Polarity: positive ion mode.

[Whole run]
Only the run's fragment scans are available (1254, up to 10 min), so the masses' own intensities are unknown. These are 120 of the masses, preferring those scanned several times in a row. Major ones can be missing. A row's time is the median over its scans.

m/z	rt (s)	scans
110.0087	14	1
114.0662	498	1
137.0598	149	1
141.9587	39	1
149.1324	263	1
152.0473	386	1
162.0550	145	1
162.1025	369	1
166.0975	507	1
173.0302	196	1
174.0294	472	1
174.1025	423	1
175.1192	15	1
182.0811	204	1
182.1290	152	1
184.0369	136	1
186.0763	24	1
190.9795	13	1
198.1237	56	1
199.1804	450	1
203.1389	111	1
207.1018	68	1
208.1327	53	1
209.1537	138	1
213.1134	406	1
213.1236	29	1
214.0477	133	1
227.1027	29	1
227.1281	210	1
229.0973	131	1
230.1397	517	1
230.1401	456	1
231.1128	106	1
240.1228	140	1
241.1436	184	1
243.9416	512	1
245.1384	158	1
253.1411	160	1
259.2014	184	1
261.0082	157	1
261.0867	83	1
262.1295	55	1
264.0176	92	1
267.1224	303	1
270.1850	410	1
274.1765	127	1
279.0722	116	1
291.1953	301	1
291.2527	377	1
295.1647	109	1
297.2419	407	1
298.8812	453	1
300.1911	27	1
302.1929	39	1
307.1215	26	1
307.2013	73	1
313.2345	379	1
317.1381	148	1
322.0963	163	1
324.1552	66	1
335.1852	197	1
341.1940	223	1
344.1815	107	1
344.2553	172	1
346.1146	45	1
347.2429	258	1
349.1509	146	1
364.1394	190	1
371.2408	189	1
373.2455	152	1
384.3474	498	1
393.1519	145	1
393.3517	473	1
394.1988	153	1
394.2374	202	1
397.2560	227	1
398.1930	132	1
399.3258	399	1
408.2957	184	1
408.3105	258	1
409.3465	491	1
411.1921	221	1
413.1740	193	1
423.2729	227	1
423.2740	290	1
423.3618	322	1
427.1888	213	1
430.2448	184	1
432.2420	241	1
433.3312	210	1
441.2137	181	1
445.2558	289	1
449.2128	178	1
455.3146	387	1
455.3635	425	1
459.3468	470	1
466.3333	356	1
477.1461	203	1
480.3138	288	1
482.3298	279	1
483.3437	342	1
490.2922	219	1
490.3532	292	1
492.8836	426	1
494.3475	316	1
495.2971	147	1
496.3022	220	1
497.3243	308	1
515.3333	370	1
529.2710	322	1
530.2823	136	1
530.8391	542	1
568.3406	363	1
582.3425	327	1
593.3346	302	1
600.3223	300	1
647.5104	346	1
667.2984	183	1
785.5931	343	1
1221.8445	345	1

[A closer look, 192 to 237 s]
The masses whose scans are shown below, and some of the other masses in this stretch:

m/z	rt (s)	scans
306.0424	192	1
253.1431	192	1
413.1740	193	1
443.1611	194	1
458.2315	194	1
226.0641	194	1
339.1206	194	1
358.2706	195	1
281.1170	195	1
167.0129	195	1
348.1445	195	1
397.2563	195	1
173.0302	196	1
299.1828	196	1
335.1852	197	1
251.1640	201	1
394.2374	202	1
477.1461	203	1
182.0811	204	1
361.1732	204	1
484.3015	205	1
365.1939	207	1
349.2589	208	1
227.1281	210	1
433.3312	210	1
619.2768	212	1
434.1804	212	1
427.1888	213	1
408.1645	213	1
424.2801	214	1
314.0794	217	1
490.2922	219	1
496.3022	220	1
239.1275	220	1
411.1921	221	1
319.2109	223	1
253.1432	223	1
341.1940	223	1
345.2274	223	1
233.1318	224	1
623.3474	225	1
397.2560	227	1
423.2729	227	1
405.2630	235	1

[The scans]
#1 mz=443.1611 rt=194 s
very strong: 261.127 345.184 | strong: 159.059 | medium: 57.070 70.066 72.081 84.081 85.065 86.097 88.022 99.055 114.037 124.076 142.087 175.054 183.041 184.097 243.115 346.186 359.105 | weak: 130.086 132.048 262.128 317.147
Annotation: Likely formula C16H31N2O8PS ([M+H]+, ion C16H32N2O8PS+). Estimated probability 0.92. Likely class: Carboxylic acids and derivatives.
Peak assignments: m/z 359.105 C11H24N2O7PS+ (loss of C5H8O); m/z 345.184 C16H29N2O4S+ (loss of H3PO4); m/z 261.127 C11H21N2O3S+; m/z 184.097 C9H14NO3+; m/z 183.041 C7H7N2O4+; m/z 159.059 C6H11N2OS+; m/z 142.087 C7H12NO2+; m/z 132.048 C5H10NOS+; m/z 124.076 C7H10NO+; m/z 114.037 C5H8NS+; m/z 99.055 C4H7N2O+; m/z 88.022 C3H6NS+; m/z 86.097 C5H12N+; m/z 85.065 C5H9O+; m/z 84.081 C5H10N+; m/z 72.081 C4H10N+; m/z 70.066 C4H8N+; m/z 57.070 C4H9+

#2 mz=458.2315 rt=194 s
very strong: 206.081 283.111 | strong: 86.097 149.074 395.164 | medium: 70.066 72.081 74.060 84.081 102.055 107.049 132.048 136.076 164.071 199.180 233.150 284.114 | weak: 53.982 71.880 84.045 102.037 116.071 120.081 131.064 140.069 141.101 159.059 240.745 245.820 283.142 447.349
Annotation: Candidate ion formulas, none certain: C21H36N3O6S+, score 0.52. The first would be C21H35N3O6S as [M+H]+. If C21H36N3O6S+: assigned ions: 395.164 C19H27N2O5S+, 283.111 C13H19N2O3S+, 233.150 C10H21N2O4+, 206.081 C11H12NO3+, 199.180 C11H23N2O+, 164.071 C9H10NO2+, 149.074 C5H13N2OS+, 136.076 C8H10NO+, 132.048 C5H10NOS+, 120.081 C8H10N+, 116.071 C5H10NO2+, 107.049 C7H7O+, 102.055 C4H8NO2+, 102.037 C4H8NS+, 86.097 C5H12N+, 84.081 C5H10N+, 74.060 C3H8NO+, 72.081 C4H10N+, 70.066 C4H8N+.

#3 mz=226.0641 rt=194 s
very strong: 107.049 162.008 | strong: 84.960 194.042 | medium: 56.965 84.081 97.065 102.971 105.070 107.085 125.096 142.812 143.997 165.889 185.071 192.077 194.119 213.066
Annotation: By mass alone: 125.096 C8H13O+, 107.085 C8H11+, 107.049 C7H7O+, 105.070 C8H9+, 97.065 C6H9O+, 84.081 C5H10N+.

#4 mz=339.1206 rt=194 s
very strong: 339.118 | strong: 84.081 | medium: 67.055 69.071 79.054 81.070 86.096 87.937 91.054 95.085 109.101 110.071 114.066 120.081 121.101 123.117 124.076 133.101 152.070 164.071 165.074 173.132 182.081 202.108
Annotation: By mass alone: 133.101 C10H13+, 124.076 C7H10NO+, 123.117 C9H15+, 121.101 C9H13+, 120.081 C8H10N+, 114.066 C4H8N3O+, 110.071 C5H8N3+, 109.101 C8H13+, 95.085 C7H11+, 91.054 C7H7+, 86.096 C5H12N+, 84.081 C5H10N+, 81.070 C6H9+, 79.054 C6H7+, 67.055 C5H7+. Commonly read as 120.081 (phenylalanine immonium), 110.071 (histidine immonium), 91.054 (benzyl or tropylium), though other structures fit.

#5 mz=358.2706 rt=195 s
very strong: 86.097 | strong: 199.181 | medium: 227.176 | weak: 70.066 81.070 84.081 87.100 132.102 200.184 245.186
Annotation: Likely formula C18H35N3O4 ([M+H]+, ion C18H36N3O4+). Estimated probability 0.99.
Peak assignments: m/z 245.186 C12H25N2O3+; m/z 227.176 C12H23N2O2+; m/z 199.181 C11H23N2O+; m/z 86.097 C5H12N+
Possible structures for C18H35N3O4 [M+H]+ (probability): Leu-leu-leu, CC(C)CC(N)C(=O)NC(CC(C)C)C(=O)NC(CC(C)C)C(=O)O (0.15); Ile-Ile-Ile, CCC(C)C(N)C(=O)NC(C(=O)NC(C(=O)O)C(C)CC)C(C)CC (0.04); not listed (0.81)

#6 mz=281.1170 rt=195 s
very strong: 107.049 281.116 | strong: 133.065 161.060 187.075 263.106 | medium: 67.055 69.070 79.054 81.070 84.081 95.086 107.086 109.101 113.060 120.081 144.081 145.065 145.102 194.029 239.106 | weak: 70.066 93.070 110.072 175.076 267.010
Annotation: Formula only (level 4): ion C18H17O3+; adduct uncertain.
Peak assignments: m/z 281.116 C18H17O3+ precursor; m/z 263.106 C18H15O2+ (loss of H2O); m/z 187.075 C12H11O2+ (loss of C6H6O); m/z 175.076 C11H11O2+; m/z 161.060 C10H9O2+; m/z 145.102 C11H13+; m/z 145.065 C10H9O+; m/z 133.065 C9H9O+; m/z 113.060 C6H9O2+; m/z 107.086 C8H11+; m/z 107.049 C7H7O+; m/z 95.086 C7H11+; m/z 93.070 C7H9+; m/z 81.070 C6H9+; m/z 79.054 C6H7+; m/z 69.070 C5H9+; m/z 67.055 C5H7+

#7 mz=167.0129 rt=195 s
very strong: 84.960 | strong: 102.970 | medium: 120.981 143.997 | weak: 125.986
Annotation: Reads as inorganic or metal-containing ion. Estimated probability 0.80.

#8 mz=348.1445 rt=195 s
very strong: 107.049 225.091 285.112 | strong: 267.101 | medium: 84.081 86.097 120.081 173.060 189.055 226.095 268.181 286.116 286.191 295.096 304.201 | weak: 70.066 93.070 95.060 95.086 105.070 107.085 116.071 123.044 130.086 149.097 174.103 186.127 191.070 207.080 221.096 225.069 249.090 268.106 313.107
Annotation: Likely formula C18H18O6 ([M+NH4]+, ion C18H22NO6+). Estimated probability 0.98.
Peak assignments: m/z 295.096 C18H15O4+ (loss of 2 H2O + NH3); m/z 285.112 C17H17O4+ (loss of CH5NO2); m/z 267.101 C17H15O3+; m/z 225.091 C15H13O2+; m/z 189.055 C11H9O3+; m/z 173.060 C11H9O2+; m/z 107.049 C7H7O+

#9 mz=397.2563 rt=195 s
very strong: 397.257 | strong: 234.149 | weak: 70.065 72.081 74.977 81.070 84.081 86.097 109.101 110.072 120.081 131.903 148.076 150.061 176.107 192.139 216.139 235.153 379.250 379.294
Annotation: By mass alone: 86.097 C5H12N+, 84.081 C5H10N+, 81.070 C6H9+, 72.081 C4H10N+, 70.065 C4H8N+.

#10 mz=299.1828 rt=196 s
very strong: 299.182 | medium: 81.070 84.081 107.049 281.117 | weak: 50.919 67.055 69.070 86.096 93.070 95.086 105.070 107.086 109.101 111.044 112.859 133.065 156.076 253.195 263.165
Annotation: By mass alone: 156.076 C6H10N3O2+, 109.101 C8H13+, 107.086 C8H11+, 105.070 C8H9+, 95.086 C7H11+, 93.070 C7H9+, 86.096 C5H12N+, 84.081 C5H10N+, 81.070 C6H9+, 69.070 C5H9+, 67.055 C5H7+. Commonly read as 86.096 (leucine or isoleucine immonium), 84.081 (lysine or pipecolate immonium), though other structures fit.

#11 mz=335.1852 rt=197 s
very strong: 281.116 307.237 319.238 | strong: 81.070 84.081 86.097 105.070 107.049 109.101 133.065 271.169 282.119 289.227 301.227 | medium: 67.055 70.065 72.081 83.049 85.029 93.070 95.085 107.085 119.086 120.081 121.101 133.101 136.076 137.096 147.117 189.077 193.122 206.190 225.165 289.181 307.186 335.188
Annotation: Losses from the precursor: CH2O2 + H2O to 271.169. By mass alone: 147.117 C11H15+, 136.076 C8H10NO+, 133.101 C10H13+, 121.101 C9H13+, 120.081 C8H10N+, 119.086 C9H11+, 109.101 C8H13+, 107.085 C8H11+, 105.070 C8H9+, 95.085 C7H11+, 93.070 C7H9+, 86.097 C5H12N+, 85.029 C4H5O2+, 84.081 C5H10N+, 83.049 C5H7O+, 81.070 C6H9+, 72.081 C4H10N+, 70.065 C4H8N+, 67.055 C5H7+. Commonly read as 86.097 (leucine or isoleucine immonium), 84.081 (lysine or pipecolate immonium), though other structures fit.

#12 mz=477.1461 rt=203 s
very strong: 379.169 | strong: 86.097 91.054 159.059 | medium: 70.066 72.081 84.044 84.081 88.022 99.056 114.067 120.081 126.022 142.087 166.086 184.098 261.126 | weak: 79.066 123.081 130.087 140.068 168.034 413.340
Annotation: Likely formula C19H29N2O8PS ([M+H]+, ion C19H30N2O8PS+). Estimated probability 0.93. Likely class: Carboxylic acids and derivatives.
Peak assignments: m/z 379.169 C19H27N2O4S+ (loss of H3PO4); m/z 166.086 C9H12NO2+; m/z 159.059 C6H11N2OS+; m/z 142.087 C7H12NO2+; m/z 130.087 C6H12NO2+; m/z 126.022 C2H8NO3S+; m/z 123.081 C8H11O+; m/z 120.081 C8H10N+; m/z 99.056 C4H7N2O+; m/z 91.054 C7H7+; m/z 88.022 C3H6NS+; m/z 86.097 C5H12N+; m/z 84.081 C5H10N+; m/z 84.044 C4H6NO+; m/z 72.081 C4H10N+; m/z 70.066 C4H8N+
Possible structures for C19H29N2O8PS [M+H]+ (probability): CC(C)(COP(=O)(O)O)C(O)C(=O)NCCC(=O)NCCSC(=O)Cc1ccccc1 (in silico) (0.22); not listed (0.78)

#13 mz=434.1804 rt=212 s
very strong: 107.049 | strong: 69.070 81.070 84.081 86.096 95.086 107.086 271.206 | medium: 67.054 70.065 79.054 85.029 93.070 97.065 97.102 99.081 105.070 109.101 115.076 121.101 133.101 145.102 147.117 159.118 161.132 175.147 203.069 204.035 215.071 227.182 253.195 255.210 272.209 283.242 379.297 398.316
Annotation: Candidate ion formulas, none certain: C22H28NO8+, score 0.76. If C22H28NO8+: peaks explained: 271.206 C19H27O+, 255.210 C19H27+, 253.195 C19H25+, 215.071 C13H11O3+, 175.147 C13H19+, 161.132 C12H17+, 159.118 C12H15+, 147.117 C11H15+, 145.102 C11H13+, 133.101 C10H13+, 121.101 C9H13+, 115.076 C6H11O2+, 109.101 C8H13+, 107.086 C8H11+, 107.049 C7H7O+, 105.070 C8H9+, 99.081 C6H11O+, 97.102 C7H13+, 97.065 C6H9O+, 95.086 C7H11+, 93.070 C7H9+, 85.029 C4H5O2+, 81.070 C6H9+, 79.054 C6H7+, 69.070 C5H9+, 67.054 C5H7+.

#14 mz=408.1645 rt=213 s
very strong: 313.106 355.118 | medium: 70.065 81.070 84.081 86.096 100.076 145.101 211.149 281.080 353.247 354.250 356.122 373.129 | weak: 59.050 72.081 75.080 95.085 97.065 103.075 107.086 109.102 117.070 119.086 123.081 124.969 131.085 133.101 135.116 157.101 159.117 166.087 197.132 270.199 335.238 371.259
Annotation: The ion is C20H26NO8+. Estimated probability 0.92.
Peak assignments: m/z 373.129 C20H21O7+ (loss of H2O + NH3); m/z 355.118 C20H19O6+ (loss of 2 H2O + NH3); m/z 313.106 C18H17O5+; m/z 281.080 C17H13O4+; m/z 211.149 C16H19+; m/z 159.117 C12H15+; m/z 145.101 C11H13+; m/z 95.085 C7H11+; m/z 81.070 C6H9+
Possible structures for C20H22O8 [M+NH4]+ (probability): COc1cc(CCC(=O)O)cc(-c2cc(CCC(=O)O)cc(OC)c2O)c1O (0.43); COc1ccc(-c2c(C(=O)O)cc(OC)c(OC)c2OC)c(CCC(=O)O)c1 (0.05); not listed (0.52)

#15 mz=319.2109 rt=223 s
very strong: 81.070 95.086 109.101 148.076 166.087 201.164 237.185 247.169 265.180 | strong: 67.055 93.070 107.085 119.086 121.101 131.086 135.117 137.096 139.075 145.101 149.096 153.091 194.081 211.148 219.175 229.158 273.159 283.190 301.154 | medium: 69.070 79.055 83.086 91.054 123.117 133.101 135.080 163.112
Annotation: Likely formula C16H30O6 ([M+H]+, ion C16H31O6+). Estimated probability 0.98.
Peak assignments: m/z 283.190 C16H27O4+ (loss of 2 H2O); m/z 265.180 C16H25O3+ (loss of 3 H2O); m/z 247.169 C16H23O2+; m/z 237.185 C15H25O2+; m/z 229.158 C16H21O+; m/z 219.175 C15H23O+; m/z 201.164 C15H21+; m/z 163.112 C11H15O+; m/z 153.091 C9H13O2+; m/z 149.096 C10H13O+; m/z 145.101 C11H13+; m/z 139.075 C8H11O2+; m/z 137.096 C9H13O+; m/z 135.117 C10H15+; m/z 135.080 C9H11O+; m/z 133.101 C10H13+; m/z 131.086 C10H11+; m/z 123.117 C9H15+; m/z 121.101 C9H13+; m/z 119.086 C9H11+; m/z 109.101 C8H13+; m/z 107.085 C8H11+; m/z 95.086 C7H11+; m/z 93.070 C7H9+; m/z 91.054 C7H7+; m/z 83.086 C6H11+; m/z 81.070 C6H9+; m/z 79.055 C6H7+; m/z 69.070 C5H9+; m/z 67.055 C5H7+
Possible structures for C16H30O6 [M+H]+ (probability): 7,8-dihydroxyhexadecanedioic acid, O=C(O)CCCCCCCC(O)C(O)CCCCCC(=O)O (0.23); not listed (0.77)

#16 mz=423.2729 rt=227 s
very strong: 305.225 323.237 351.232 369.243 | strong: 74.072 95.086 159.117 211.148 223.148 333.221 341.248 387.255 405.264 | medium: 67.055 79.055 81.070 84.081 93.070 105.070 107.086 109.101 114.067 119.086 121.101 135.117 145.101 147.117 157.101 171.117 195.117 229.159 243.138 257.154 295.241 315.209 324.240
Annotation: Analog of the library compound (CCC(CO)OC(=O)CCC(C)C1CCC2C3C(=O)CC4CC(O)CCC4(C)C3CC(=O)C12C); mass difference -54.0470, -C4H6. (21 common, 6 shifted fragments) Ion C24H39O6+, neutral C24H38O6. The link is tentative.
Peak assignments: m/z 405.264 C24H37O5+ (loss of H2O); m/z 369.243 C24H33O3+ (loss of 3 H2O); m/z 351.232 C24H31O2+; m/z 341.248 C23H33O2+; m/z 333.221 C24H29O+; m/z 323.237 C23H31O+; m/z 229.159 C16H21O+; m/z 223.148 C17H19+; m/z 211.148 C16H19+; m/z 195.117 C15H15+; m/z 171.117 C13H15+; m/z 159.117 C12H15+; m/z 157.101 C12H13+; m/z 147.117 C11H15+; m/z 145.101 C11H13+; m/z 119.086 C9H11+; m/z 107.086 C8H11+; m/z 105.070 C8H9+; m/z 95.086 C7H11+; m/z 93.070 C7H9+; m/z 79.055 C6H7+

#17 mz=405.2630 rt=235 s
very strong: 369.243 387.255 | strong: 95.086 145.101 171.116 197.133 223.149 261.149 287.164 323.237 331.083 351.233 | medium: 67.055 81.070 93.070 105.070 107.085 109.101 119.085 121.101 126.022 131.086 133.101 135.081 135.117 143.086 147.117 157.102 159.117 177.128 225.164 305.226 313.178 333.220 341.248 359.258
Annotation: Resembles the [M+H]+ spectrum of Digitoxigenin (CC12CCC(O)CC1CCC1C2CCC2(C)C(C3=CC(=O)OC3)CCC12O, m/z 375.2530); the precursor differs by +CH2O. 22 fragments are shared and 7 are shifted. So [M+H]+ of C24H36O5. The scaffold is a hypothesis.
Peak assignments: m/z 387.255 C24H35O4+ (loss of H2O); m/z 369.243 C24H33O3+ (loss of 2 H2O); m/z 351.233 C24H31O2+ (loss of 3 H2O); m/z 323.237 C23H31O+; m/z 287.164 C18H23O3+; m/z 261.149 C16H21O3+; m/z 197.133 C15H17+; m/z 177.128 C12H17O+; m/z 171.116 C13H15+; m/z 159.117 C12H15+; m/z 157.102 C12H13+; m/z 147.117 C11H15+; m/z 145.101 C11H13+; m/z 143.086 C11H11+; m/z 135.117 C10H15+; m/z 135.081 C9H11O+; m/z 133.101 C10H13+; m/z 131.086 C10H11+; m/z 121.101 C9H13+; m/z 119.085 C9H11+; m/z 109.101 C8H13+; m/z 107.085 C8H11+; m/z 105.070 C8H9+; m/z 95.086 C7H11+; m/z 93.070 C7H9+; m/z 81.070 C6H9+

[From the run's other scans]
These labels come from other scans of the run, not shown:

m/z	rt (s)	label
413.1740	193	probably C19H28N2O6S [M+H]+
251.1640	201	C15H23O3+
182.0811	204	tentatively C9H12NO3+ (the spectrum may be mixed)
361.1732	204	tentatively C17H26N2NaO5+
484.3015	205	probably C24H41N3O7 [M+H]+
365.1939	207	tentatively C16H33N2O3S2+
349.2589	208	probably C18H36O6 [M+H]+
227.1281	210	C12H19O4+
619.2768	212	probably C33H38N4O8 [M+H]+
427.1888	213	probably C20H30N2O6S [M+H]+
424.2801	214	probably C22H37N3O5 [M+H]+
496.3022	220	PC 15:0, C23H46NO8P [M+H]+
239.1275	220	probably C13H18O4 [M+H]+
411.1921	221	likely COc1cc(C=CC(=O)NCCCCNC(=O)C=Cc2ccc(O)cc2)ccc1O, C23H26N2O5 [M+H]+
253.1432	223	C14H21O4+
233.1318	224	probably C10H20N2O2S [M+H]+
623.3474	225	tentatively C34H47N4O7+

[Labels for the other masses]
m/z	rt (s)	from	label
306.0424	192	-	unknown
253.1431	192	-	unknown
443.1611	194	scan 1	probably C16H31N2O8PS [M+H]+
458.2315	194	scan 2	unknown
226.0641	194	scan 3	unknown
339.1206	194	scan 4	unknown
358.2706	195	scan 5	probably C18H35N3O4 [M+H]+
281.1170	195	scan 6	C18H17O3+
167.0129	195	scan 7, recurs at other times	probably an inorganic or metal-containing ion (perhaps background, or a peak's tail)
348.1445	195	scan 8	probably C18H18O6 [M+NH4]+
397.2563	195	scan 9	unknown
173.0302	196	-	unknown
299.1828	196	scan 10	unknown
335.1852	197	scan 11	unknown
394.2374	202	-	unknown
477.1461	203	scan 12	probably C19H29N2O8PS [M+H]+
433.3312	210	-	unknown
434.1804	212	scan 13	unknown
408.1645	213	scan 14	C20H26NO8+
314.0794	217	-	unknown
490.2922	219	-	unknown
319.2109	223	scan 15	probably C16H30O6 [M+H]+
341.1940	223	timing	probably [M+Na]+ of the molecule that gives 319.2109 (C16H30O6)
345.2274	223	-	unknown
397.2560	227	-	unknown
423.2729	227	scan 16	C24H39O6+
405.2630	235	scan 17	probably C24H36O5 [M+H]+

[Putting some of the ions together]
- At 223 s, 2 masses probably come from one molecule, C16H30O6: 319.2109 [M+H]+ and 341.1940 [M+Na]+.